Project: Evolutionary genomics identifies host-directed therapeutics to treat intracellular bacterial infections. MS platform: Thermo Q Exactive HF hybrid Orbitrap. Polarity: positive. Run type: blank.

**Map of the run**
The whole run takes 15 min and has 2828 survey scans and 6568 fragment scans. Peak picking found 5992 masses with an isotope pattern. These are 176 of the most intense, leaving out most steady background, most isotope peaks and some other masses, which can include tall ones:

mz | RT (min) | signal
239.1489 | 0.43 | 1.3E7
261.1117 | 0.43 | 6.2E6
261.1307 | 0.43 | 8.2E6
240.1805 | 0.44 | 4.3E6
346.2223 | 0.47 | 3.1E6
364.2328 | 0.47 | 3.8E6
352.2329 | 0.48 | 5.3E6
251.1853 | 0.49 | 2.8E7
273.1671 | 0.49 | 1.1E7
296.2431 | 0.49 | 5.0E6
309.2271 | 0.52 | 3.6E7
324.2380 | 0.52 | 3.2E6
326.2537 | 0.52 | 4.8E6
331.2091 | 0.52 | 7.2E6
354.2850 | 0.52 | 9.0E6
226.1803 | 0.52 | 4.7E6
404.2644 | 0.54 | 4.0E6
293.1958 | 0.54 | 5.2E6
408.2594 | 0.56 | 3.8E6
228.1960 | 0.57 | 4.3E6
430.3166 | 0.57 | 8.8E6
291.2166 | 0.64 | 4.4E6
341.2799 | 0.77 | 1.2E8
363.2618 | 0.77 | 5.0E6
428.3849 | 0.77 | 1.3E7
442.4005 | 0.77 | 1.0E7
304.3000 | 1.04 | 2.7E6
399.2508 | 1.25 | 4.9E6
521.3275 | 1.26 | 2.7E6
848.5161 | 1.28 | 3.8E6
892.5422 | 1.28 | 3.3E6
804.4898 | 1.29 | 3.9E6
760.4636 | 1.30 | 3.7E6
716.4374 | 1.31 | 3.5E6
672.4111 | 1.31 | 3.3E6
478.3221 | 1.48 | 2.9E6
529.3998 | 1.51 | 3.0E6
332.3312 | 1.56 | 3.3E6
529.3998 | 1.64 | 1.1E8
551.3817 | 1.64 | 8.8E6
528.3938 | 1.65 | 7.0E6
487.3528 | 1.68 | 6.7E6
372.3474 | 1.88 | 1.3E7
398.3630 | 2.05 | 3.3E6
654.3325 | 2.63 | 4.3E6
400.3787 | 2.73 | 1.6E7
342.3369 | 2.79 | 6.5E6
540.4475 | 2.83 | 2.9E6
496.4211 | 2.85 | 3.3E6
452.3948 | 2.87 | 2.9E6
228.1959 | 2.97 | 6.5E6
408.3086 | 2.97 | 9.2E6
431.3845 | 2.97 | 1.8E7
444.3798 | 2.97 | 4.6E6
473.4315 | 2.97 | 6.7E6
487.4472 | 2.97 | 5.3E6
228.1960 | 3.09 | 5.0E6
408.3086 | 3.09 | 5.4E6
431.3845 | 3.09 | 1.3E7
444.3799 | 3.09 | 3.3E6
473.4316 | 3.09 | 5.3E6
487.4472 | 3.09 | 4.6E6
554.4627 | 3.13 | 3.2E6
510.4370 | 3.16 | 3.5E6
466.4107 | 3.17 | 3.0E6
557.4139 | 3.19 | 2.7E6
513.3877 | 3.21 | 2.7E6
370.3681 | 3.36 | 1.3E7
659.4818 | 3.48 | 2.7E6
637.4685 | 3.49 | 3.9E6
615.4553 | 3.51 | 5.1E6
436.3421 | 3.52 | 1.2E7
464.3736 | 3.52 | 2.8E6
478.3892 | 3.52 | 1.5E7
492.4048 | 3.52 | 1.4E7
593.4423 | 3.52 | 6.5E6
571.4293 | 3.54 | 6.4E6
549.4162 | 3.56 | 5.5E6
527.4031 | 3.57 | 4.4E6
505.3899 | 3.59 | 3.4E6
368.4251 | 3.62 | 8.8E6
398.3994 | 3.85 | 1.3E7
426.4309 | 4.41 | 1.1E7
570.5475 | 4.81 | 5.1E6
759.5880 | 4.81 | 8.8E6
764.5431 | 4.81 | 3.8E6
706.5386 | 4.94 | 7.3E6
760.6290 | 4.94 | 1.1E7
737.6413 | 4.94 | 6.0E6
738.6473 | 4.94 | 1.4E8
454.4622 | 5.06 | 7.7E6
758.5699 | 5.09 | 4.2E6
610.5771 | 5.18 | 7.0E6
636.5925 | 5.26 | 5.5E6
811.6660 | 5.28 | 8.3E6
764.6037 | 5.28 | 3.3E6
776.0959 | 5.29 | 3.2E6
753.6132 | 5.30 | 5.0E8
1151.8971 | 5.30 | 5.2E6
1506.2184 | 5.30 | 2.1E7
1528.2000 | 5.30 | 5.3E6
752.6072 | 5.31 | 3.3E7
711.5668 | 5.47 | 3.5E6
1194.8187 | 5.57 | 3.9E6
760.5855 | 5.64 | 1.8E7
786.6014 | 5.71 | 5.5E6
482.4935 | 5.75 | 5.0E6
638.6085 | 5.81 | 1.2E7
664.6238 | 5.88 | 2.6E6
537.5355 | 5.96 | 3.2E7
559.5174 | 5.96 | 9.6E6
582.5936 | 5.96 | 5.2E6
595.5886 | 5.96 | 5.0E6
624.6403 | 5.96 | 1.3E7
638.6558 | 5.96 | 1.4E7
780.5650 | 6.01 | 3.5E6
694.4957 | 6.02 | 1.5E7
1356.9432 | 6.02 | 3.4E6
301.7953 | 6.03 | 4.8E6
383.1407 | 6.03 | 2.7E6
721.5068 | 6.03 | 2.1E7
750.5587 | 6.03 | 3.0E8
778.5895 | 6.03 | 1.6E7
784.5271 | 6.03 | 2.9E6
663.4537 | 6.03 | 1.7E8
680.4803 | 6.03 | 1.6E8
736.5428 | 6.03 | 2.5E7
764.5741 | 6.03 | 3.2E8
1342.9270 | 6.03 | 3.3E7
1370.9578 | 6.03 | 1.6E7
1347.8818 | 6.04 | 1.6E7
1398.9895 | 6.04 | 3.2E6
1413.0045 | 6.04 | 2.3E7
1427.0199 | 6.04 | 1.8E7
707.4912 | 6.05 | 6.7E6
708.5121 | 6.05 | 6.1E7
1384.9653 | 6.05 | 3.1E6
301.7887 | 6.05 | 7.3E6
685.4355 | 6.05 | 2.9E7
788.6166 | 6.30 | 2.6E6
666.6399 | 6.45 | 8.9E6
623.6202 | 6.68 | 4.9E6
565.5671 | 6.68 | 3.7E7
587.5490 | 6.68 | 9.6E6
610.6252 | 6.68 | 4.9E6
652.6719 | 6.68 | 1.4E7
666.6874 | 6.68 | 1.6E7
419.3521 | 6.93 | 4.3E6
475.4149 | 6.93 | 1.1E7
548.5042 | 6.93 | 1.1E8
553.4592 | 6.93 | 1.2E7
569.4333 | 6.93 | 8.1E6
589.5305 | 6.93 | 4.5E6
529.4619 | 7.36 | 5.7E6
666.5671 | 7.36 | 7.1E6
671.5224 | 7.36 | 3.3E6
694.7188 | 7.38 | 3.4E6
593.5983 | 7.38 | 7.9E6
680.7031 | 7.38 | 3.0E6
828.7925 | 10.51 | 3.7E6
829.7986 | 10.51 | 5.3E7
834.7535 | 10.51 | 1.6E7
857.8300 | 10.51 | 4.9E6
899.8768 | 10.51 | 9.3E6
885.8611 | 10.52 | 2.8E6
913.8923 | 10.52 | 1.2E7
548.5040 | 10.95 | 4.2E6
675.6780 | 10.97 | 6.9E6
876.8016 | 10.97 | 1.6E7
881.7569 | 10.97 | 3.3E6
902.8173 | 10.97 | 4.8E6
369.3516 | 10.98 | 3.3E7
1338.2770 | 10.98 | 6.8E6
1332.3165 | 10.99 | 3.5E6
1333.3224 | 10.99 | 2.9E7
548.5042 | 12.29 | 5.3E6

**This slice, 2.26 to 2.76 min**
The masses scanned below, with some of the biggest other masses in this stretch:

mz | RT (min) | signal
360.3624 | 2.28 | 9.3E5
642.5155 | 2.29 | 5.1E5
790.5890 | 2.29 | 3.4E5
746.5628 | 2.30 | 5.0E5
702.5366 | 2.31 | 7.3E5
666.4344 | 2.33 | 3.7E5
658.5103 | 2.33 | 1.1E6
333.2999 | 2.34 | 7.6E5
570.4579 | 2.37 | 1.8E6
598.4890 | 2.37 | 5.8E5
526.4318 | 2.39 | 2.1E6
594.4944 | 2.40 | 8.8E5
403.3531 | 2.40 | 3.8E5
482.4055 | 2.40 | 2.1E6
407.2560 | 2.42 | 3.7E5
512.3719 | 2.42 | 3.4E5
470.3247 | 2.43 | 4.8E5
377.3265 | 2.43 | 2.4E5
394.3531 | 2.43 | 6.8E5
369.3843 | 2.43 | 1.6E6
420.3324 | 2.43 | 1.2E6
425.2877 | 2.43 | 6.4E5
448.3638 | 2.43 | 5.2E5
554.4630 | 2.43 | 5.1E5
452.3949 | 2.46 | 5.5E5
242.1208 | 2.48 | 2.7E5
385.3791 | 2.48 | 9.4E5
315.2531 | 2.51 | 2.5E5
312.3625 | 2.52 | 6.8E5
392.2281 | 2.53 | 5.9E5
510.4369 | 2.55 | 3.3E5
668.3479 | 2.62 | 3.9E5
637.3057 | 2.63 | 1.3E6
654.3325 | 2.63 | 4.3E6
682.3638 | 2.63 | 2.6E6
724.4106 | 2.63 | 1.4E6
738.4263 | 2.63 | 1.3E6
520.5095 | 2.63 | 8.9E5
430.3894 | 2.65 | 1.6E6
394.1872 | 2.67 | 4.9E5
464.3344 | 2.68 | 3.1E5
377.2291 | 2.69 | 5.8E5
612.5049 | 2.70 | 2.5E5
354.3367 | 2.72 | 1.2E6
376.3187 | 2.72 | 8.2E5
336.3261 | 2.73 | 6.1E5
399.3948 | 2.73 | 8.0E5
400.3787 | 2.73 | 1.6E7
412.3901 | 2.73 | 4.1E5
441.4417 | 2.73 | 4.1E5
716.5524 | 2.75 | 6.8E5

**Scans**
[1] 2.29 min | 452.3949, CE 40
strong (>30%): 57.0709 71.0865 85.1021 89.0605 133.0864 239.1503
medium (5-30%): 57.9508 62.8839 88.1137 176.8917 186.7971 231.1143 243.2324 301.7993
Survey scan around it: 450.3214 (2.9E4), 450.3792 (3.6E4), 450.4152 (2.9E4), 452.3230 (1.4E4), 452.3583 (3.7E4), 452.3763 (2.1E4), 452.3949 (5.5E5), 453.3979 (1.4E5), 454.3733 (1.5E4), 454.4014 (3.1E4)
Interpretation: [M+NH4]+ of C24H50O6; a weak lead is CCCCCCCCCCCCCCOCCOCCOCCOCCOCCO or something close to it.
Chance of each structure for C24H50O6 [M+NH4]+: CCCCCCCCCCCCCCOCCOCCOCCOCCOCCO (38%); something else (62%)
Peak assignments: 239.1503: C10H23O6+; 85.1021: C6H13+; 71.0865: C5H11+; 57.0709: C4H9+

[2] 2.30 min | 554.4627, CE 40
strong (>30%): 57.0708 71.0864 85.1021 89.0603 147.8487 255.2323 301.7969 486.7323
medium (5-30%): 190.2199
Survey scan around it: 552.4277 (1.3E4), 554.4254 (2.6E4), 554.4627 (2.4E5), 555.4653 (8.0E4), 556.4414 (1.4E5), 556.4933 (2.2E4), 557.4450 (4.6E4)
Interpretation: Likely formula C29H60O8 ([M+NH4]+, ion C29H64NO8+). Class: Organooxygen compounds.
Chance of each structure for C29H60O8 [M+NH4]+: CCCCCCCCCCCCCCCOCCOCCOCCOCCOCCOCCOCCO (13%); CCCCCCCCCCCCOCCOCCOCCOCCOCCOCCOCCOC(C)C (3%); CCCCCCCCCCCCCOCCOCCOCCOCCOCCOCCOCCOCC (3%); something else (81%)
Peak assignments: 85.1021: C6H13+; 71.0864: C5H11+; 57.0708: C4H9+

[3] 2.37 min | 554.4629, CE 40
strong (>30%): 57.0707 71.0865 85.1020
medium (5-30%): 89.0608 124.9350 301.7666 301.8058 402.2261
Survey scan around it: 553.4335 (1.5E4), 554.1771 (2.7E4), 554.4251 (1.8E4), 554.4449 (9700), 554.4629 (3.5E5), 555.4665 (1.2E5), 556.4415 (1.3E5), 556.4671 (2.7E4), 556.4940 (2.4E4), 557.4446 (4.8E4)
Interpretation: Likely formula C29H60O8 ([M+NH4]+, ion C29H64NO8+).
Chance of each structure for C29H60O8 [M+NH4]+: CCCCCCCCCCCCCCCOCCOCCOCCOCCOCCOCCOCCO (13%); CCCCCCCCCCCCOCCOCCOCCOCCOCCOCCOCCOC(C)C (3%); CCCCCCCCCCCCCOCCOCCOCCOCCOCCOCCOCCOCC (3%); something else (81%)
Peak assignments: 85.1020: C6H13+; 71.0865: C5H11+; 57.0707: C4H9+

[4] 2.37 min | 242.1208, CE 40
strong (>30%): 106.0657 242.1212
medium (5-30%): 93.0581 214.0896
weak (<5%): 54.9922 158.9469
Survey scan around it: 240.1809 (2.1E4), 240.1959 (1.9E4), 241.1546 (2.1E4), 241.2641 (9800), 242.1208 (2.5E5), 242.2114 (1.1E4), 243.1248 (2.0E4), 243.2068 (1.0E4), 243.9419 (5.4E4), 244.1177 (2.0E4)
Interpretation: Likely formula C12H19NO2S ([M+H]+, ion C12H20NO2S+). Class: Benzene and substituted derivatives. A better scan would help confirm this.
Peak assignments: 242.1212: precursor; 106.0657: C7H8N+; 93.0581: C6H7N+•

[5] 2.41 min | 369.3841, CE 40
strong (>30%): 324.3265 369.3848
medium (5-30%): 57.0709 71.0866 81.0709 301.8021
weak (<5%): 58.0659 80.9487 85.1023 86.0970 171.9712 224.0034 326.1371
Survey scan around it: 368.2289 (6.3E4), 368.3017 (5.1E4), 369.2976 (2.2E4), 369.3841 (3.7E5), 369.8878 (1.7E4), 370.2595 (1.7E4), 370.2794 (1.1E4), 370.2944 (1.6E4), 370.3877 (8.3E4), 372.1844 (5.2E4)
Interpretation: The ion is C23H49N2O+. A better scan would help confirm this.

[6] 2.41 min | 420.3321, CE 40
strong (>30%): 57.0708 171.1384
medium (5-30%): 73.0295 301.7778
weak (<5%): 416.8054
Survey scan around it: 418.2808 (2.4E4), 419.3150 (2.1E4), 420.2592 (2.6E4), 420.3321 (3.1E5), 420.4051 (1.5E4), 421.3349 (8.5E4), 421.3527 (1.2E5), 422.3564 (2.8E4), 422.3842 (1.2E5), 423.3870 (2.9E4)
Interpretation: [M+NH4]+ of C22H42O6, probably Triethylene glycol bis(2-ethylhexanoate), CCCCC(CC)C(=O)OCCOCCOCCOC(=O)C(CC)CCCC.
Chance of each structure for C22H42O6 [M+NH4]+: Triethylene glycol bis(2-ethylhexanoate), CCCCC(CC)C(=O)OCCOCCOCCOC(=O)C(CC)CCCC (85%); something else (15%)
Peak assignments: 171.1384: C10H19O2+ (*CCOC(=O)C(CC)CCCC); 73.0295: C3H5O2+; 57.0708: C4H9+ (*CCCC)

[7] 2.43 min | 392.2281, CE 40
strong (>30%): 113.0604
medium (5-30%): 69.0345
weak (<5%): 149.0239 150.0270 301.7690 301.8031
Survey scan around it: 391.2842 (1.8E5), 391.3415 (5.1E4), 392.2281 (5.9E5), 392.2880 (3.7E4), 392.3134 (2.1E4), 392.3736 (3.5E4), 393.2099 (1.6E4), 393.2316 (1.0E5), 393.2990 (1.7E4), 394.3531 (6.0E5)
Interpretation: [M+NH4]+ of C18H30O8; a weak lead is C=C(C)C(=O)OCCOCCOCCOCCOCCOC(=O)C(=C)C or something close to it.
Chance of each structure for C18H30O8 [M+NH4]+: C=C(C)C(=O)OCCOCCOCCOCCOCCOC(=O)C(=C)C (37%); something else (63%)
Peak assignments: 113.0604: C6H9O2+; 69.0345: C4H5O+

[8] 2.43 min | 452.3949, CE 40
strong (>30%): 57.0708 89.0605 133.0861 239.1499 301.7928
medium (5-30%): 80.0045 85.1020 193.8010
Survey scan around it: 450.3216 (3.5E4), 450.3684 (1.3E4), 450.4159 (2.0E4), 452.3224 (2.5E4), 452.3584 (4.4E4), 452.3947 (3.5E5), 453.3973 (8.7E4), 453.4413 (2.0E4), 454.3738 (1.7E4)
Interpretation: [M+NH4]+ of C24H50O6; probably CCCCCCCCCCCCCCOCCOCCOCCOCCOCCO or a near isomer. Class: Organooxygen compounds.
Peak assignments: 239.1499: C10H23O6+; 85.1020: C6H13+; 57.0708: C4H9+

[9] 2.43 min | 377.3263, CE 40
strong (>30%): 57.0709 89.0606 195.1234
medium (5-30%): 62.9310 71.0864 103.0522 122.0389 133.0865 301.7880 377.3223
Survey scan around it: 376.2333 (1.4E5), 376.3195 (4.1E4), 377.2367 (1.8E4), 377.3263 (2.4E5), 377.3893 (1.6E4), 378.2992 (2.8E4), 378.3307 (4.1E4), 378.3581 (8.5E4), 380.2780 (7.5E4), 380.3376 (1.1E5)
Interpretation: [M+H]+ of C21H44O5; a weak lead is 2-[2-[2-(2-tridecoxyethoxy)ethoxy]ethoxy]ethanol, CCCCCCCCCCCCCOCCOCCOCCOCCO or something close to it. Class: Organooxygen compounds.
Peak assignments: 195.1234: C8H19O5+; 71.0864: C5H11+; 57.0709: C4H9+

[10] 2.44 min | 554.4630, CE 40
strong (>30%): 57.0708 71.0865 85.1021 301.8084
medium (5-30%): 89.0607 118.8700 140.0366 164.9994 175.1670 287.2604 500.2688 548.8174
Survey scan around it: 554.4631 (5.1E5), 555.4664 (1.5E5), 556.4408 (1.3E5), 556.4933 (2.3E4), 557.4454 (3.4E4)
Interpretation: Likely formula C29H60O8 ([M+NH4]+, ion C29H64NO8+). Class: Organooxygen compounds.
Chance of each structure for C29H60O8 [M+NH4]+: CCCCCCCCCCCCCCCOCCOCCOCCOCCOCCOCCOCCO (13%); CCCCCCCCCCCCOCCOCCOCCOCCOCCOCCOCCOC(C)C (3%); CCCCCCCCCCCCCOCCOCCOCCOCCOCCOCCOCCOCC (3%); something else (81%)
Peak assignments: 287.2604: C17H35O3+; 85.1021: C6H13+; 71.0865: C5H11+; 57.0708: C4H9+

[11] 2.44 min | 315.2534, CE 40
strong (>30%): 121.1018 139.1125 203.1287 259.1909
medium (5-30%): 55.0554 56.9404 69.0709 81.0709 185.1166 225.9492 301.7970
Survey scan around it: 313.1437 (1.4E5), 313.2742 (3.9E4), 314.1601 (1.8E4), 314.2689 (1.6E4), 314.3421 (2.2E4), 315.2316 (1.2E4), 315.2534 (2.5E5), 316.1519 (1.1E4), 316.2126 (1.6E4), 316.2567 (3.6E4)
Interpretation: [M+H]+ of C18H34O4; best candidate, uncertain: Dibutyl sebacate, CCCCOC(=O)CCCCCCCCC(=O)OCCCC. Class: Fatty Acyls.
Chance of each structure for C18H34O4 [M+H]+: Dibutyl sebacate, CCCCOC(=O)CCCCCCCCC(=O)OCCCC (68%); 1-O-butyl 10-O-(2-methylpropyl) decanedioate, CCCCOC(=O)CCCCCCCCC(=O)OCC(C)C (4%); something else (28%)
Peak assignments: 203.1287: C10H19O4+; 139.1125: C9H15O+; 121.1018: C9H13+; 81.0709: C6H9+; 69.0709: C5H9+; 55.0554: C4H7+

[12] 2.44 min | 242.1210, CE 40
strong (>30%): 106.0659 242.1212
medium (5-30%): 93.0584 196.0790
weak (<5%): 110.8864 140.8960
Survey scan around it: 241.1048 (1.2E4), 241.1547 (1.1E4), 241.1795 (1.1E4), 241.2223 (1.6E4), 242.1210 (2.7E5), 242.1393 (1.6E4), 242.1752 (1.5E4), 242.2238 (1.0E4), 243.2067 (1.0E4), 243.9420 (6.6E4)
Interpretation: Best ion formula, uncertain: C12H20NO2S+. A better scan would help confirm this.
Peak assignments: 242.1212: precursor; 106.0659: C7H8N+; 93.0584: C6H7N+•

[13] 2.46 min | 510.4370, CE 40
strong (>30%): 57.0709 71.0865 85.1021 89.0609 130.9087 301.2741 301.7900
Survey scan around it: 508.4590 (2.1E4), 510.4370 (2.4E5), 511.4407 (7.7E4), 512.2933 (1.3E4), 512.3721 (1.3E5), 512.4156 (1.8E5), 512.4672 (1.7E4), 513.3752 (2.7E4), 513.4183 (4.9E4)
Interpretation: Likely formula C27H56O7 ([M+NH4]+, ion C27H60NO7+).
Chance of each structure for C27H56O7 [M+NH4]+: CCCCCCCCCCCCCCCOCCOCCOCCOCCOCCOCCO (45%); something else (55%)
Peak assignments: 85.1021: C6H13+; 71.0865: C5H11+; 57.0709: C4H9+

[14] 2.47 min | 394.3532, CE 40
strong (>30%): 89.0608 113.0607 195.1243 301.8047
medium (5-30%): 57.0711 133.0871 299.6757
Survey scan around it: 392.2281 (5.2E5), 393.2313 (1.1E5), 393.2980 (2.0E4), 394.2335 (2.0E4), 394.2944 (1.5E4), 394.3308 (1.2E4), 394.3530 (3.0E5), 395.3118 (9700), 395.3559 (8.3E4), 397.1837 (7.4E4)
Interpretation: Likely formula C21H44O5 ([M+NH4]+, ion C21H48NO5+). Class: Organooxygen compounds.
Chance of each structure for C21H44O5 [M+NH4]+: 2-[2-[2-(2-tridecoxyethoxy)ethoxy]ethoxy]ethanol, CCCCCCCCCCCCCOCCOCCOCCOCCO (13%); 2-[2-[2-(2-tridecan-7-yloxyethoxy)ethoxy]ethoxy]ethanol, CCCCCCC(CCCCCC)OCCOCCOCCOCCO (6%); CCCCCCCCCCCC(C)OCCOCCOCCOCCO (in silico) (4%); something else (77%)
Peak assignments: 195.1243: C8H19O5+; 113.0607: C6H9O2+; 57.0711: C4H9+

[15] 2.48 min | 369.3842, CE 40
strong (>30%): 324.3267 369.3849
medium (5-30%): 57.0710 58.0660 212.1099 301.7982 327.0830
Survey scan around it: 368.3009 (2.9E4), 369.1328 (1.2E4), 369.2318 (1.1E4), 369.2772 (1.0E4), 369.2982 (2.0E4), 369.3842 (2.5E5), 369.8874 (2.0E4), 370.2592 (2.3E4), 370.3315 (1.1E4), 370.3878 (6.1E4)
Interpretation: The ion is C23H49N2O+.

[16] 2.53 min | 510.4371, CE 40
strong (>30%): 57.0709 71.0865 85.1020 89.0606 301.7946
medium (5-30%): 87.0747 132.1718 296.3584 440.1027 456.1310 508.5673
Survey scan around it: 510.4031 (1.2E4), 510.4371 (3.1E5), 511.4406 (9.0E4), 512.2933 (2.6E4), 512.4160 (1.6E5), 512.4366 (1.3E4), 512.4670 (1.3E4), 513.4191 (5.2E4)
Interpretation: Best ion formula, uncertain: C27H60NO7+. The call may need more than this one scan.
Peak assignments: 85.1020: C6H13+; 71.0865: C5H11+; 57.0709: C4H9+

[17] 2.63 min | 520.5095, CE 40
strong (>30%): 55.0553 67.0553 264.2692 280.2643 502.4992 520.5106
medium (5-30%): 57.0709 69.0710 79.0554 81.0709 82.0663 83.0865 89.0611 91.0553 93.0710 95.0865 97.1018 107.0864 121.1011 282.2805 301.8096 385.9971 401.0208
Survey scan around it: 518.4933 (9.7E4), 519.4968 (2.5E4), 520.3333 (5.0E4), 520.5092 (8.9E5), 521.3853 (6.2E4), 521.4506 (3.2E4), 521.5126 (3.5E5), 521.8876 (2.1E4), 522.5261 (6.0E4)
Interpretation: [M+H-H2O]+ of Cer 18:1;O2/16:0, C34H67NO3 (rule-based lipid annotation).
Peak assignments: 520.5106: precursor; 282.2805: C18H36NO+; 121.1011: C9H13+; 107.0864: C8H11+; 97.1018: C7H13+; 95.0865: C7H11+; 93.0710: C7H9+; 91.0553: C7H7+; 83.0865: C6H11+; 82.0663: C5H8N+; 81.0709: C6H9+; 79.0554: C6H7+; 69.0710: C5H9+; 67.0553: C5H7+; 57.0709: C4H9+; 55.0553: C4H7+

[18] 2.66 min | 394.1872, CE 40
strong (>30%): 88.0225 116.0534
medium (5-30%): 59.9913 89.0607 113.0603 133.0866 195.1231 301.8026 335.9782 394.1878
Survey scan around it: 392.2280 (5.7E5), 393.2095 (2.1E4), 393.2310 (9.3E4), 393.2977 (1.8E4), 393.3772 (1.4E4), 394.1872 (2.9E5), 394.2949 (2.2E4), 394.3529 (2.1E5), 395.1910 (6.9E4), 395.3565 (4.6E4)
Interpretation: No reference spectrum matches. No formula scored well. By mass alone: 133.0866 C6H13O3+, 113.0603 C6H9O2+, 89.0607 C4H9O2+.

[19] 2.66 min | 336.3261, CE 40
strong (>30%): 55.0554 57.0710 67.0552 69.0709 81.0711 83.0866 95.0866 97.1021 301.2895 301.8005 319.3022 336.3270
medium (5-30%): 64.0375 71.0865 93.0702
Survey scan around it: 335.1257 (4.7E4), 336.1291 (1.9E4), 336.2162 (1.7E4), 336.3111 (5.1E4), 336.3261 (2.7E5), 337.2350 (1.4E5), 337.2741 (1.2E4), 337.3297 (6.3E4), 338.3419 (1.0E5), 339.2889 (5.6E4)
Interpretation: The ion is C22H42NO+.
Peak assignments: 336.3270: precursor; 319.3022: C22H39O+; 97.1021: C7H13+; 95.0866: C7H11+; 93.0702: C7H9+; 83.0866: C6H11+; 81.0711: C6H9+; 71.0865: C5H11+; 69.0709: C5H9+; 67.0552: C5H7+; 57.0710: C4H9+; 55.0554: C4H7+

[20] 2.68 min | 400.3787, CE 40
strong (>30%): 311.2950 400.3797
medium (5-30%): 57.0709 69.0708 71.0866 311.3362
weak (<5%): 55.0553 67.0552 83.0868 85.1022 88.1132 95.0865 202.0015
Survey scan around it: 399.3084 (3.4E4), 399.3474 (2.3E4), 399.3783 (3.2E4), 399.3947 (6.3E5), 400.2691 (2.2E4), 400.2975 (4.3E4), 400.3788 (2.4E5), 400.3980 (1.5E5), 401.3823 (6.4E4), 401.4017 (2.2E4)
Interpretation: Likely formula C24H50NO3 ([M]+, ion C24H50NO3+).

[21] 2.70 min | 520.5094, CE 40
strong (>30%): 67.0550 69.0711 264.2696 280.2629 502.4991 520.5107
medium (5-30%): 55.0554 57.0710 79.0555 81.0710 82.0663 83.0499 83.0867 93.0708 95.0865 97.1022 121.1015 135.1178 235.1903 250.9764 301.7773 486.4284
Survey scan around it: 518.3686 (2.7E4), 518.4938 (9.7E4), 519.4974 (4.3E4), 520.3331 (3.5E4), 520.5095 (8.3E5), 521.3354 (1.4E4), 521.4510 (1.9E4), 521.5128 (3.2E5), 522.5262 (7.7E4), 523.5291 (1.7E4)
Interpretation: ceramide; Cer 18:1;O2/16:0; C34H67NO3; [M+H-H2O]+. Double-bond positions are not determined.
Peak assignments: 520.5107: precursor; 264.2696: C18H34N+; 135.1178: C10H15+; 121.1015: C9H13+; 97.1022: C7H13+; 95.0865: C7H11+; 93.0708: C7H9+; 83.0867: C6H11+; 83.0499: C5H7O+; 82.0663: C5H8N+; 81.0710: C6H9+; 79.0555: C6H7+; 69.0711: C5H9+; 67.0550: C5H7+; 57.0710: C4H9+; 55.0554: C4H7+

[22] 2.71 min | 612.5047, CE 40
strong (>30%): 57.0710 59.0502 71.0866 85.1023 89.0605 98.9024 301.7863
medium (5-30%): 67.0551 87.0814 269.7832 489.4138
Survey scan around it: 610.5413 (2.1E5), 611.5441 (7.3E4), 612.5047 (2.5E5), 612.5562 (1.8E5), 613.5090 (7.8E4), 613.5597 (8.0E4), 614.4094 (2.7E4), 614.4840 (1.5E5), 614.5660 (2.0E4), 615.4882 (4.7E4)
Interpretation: [M+NH4]+ of C32H66O9; a weak lead is CCCCCCCCCCCCCCCCOCCOCCOCCOCCOCCOCCOCCOCCO or something close to it.
Peak assignments: 87.0814: C5H11O+; 85.1023: C6H13+; 71.0866: C5H11+; 67.0551: C5H7+; 59.0502: C3H7O+; 57.0710: C4H9+

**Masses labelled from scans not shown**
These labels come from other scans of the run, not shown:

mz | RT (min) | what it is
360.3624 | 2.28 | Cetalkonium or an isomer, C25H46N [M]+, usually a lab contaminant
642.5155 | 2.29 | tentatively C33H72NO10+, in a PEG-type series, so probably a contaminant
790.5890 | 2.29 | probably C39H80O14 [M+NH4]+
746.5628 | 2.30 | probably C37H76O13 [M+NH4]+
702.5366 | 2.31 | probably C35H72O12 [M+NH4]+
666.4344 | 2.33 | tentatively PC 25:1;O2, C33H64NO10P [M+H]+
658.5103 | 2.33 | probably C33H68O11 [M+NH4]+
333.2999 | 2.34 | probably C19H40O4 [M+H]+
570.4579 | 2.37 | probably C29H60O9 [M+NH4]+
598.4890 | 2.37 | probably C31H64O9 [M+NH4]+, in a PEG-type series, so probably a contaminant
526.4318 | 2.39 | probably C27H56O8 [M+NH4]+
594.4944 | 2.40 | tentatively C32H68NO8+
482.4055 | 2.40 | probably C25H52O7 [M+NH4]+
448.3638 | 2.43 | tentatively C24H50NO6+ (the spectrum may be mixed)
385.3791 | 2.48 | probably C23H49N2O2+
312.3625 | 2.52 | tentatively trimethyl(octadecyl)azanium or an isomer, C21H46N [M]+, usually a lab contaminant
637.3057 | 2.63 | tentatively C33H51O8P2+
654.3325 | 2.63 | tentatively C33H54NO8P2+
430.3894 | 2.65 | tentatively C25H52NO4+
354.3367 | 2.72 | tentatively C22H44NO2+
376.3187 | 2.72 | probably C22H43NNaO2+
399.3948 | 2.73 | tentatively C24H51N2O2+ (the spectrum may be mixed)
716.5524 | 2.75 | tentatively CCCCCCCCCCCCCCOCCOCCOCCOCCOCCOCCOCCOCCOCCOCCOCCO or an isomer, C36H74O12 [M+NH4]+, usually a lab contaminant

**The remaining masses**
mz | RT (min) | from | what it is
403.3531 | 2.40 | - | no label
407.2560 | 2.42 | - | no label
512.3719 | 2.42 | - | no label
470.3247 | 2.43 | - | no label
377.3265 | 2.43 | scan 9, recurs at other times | tentatively 2-[2-[2-(2-tridecoxyethoxy)ethoxy]ethoxy]ethanol or an isomer, C21H44O5 [M+H]+, usually a lab contaminant (perhaps background, or a peak's tail)
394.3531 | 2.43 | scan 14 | probably C21H44O5 [M+NH4]+
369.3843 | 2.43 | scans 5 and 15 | probably C23H49N2O+
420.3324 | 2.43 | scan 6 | likely Triethylene glycol bis(2-ethylhexanoate), C22H42O6 [M+NH4]+, usually a lab contaminant
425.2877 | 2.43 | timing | probably [M+Na]+ of the molecule that gives 420.3324 (likely Triethylene glycol bis(2-ethylhexanoate)), usually a lab contaminant
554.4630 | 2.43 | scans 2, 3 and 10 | probably C29H60O8 [M+NH4]+, in a PEG-type series, so probably a contaminant
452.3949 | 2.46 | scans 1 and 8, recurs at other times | likely CCCCCCCCCCCCCCOCCOCCOCCOCCOCCO or an isomer, C24H50O6 [M+NH4]+, usually a lab contaminant (perhaps background, or a peak's tail)
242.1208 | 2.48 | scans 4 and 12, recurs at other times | probably C12H19NO2S [M+H]+ (perhaps background, or a peak's tail)
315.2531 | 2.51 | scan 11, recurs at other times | tentatively Dibutyl sebacate, C18H34O4 [M+H]+, usually a lab contaminant (perhaps background, or a peak's tail)
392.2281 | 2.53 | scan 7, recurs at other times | tentatively C=C(C)C(=O)OCCOCCOCCOCCOCCOC(=O)C(=C)C or an isomer, C18H30O8 [M+NH4]+, usually a lab contaminant (perhaps background, or a peak's tail)
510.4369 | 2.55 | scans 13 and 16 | probably C27H56O7 [M+NH4]+, in a PEG-type series, so probably a contaminant
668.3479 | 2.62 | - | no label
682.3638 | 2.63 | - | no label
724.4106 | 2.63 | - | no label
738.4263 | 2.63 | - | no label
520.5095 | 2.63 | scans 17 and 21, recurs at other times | Cer 18:1;O2/16:0, C34H67NO3 [M+H-H2O]+ (perhaps background, or a peak's tail)
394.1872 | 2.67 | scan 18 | no label
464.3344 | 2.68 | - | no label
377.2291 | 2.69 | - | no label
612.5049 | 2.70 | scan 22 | tentatively CCCCCCCCCCCCCCCCOCCOCCOCCOCCOCCOCCOCCOCCO or an isomer, C32H66O9 [M+NH4]+, usually a lab contaminant
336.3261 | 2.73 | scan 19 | C22H42NO+
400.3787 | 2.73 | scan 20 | probably C24H50NO3 [M]+
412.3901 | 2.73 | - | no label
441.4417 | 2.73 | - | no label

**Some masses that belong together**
- At 2.43 min, 2 masses probably come from one molecule, likely Triethylene glycol bis(2-ethylhexanoate) (C22H42O6), usually a lab contaminant: 420.3324 [M+NH4]+ and 425.2877 [M+Na]+.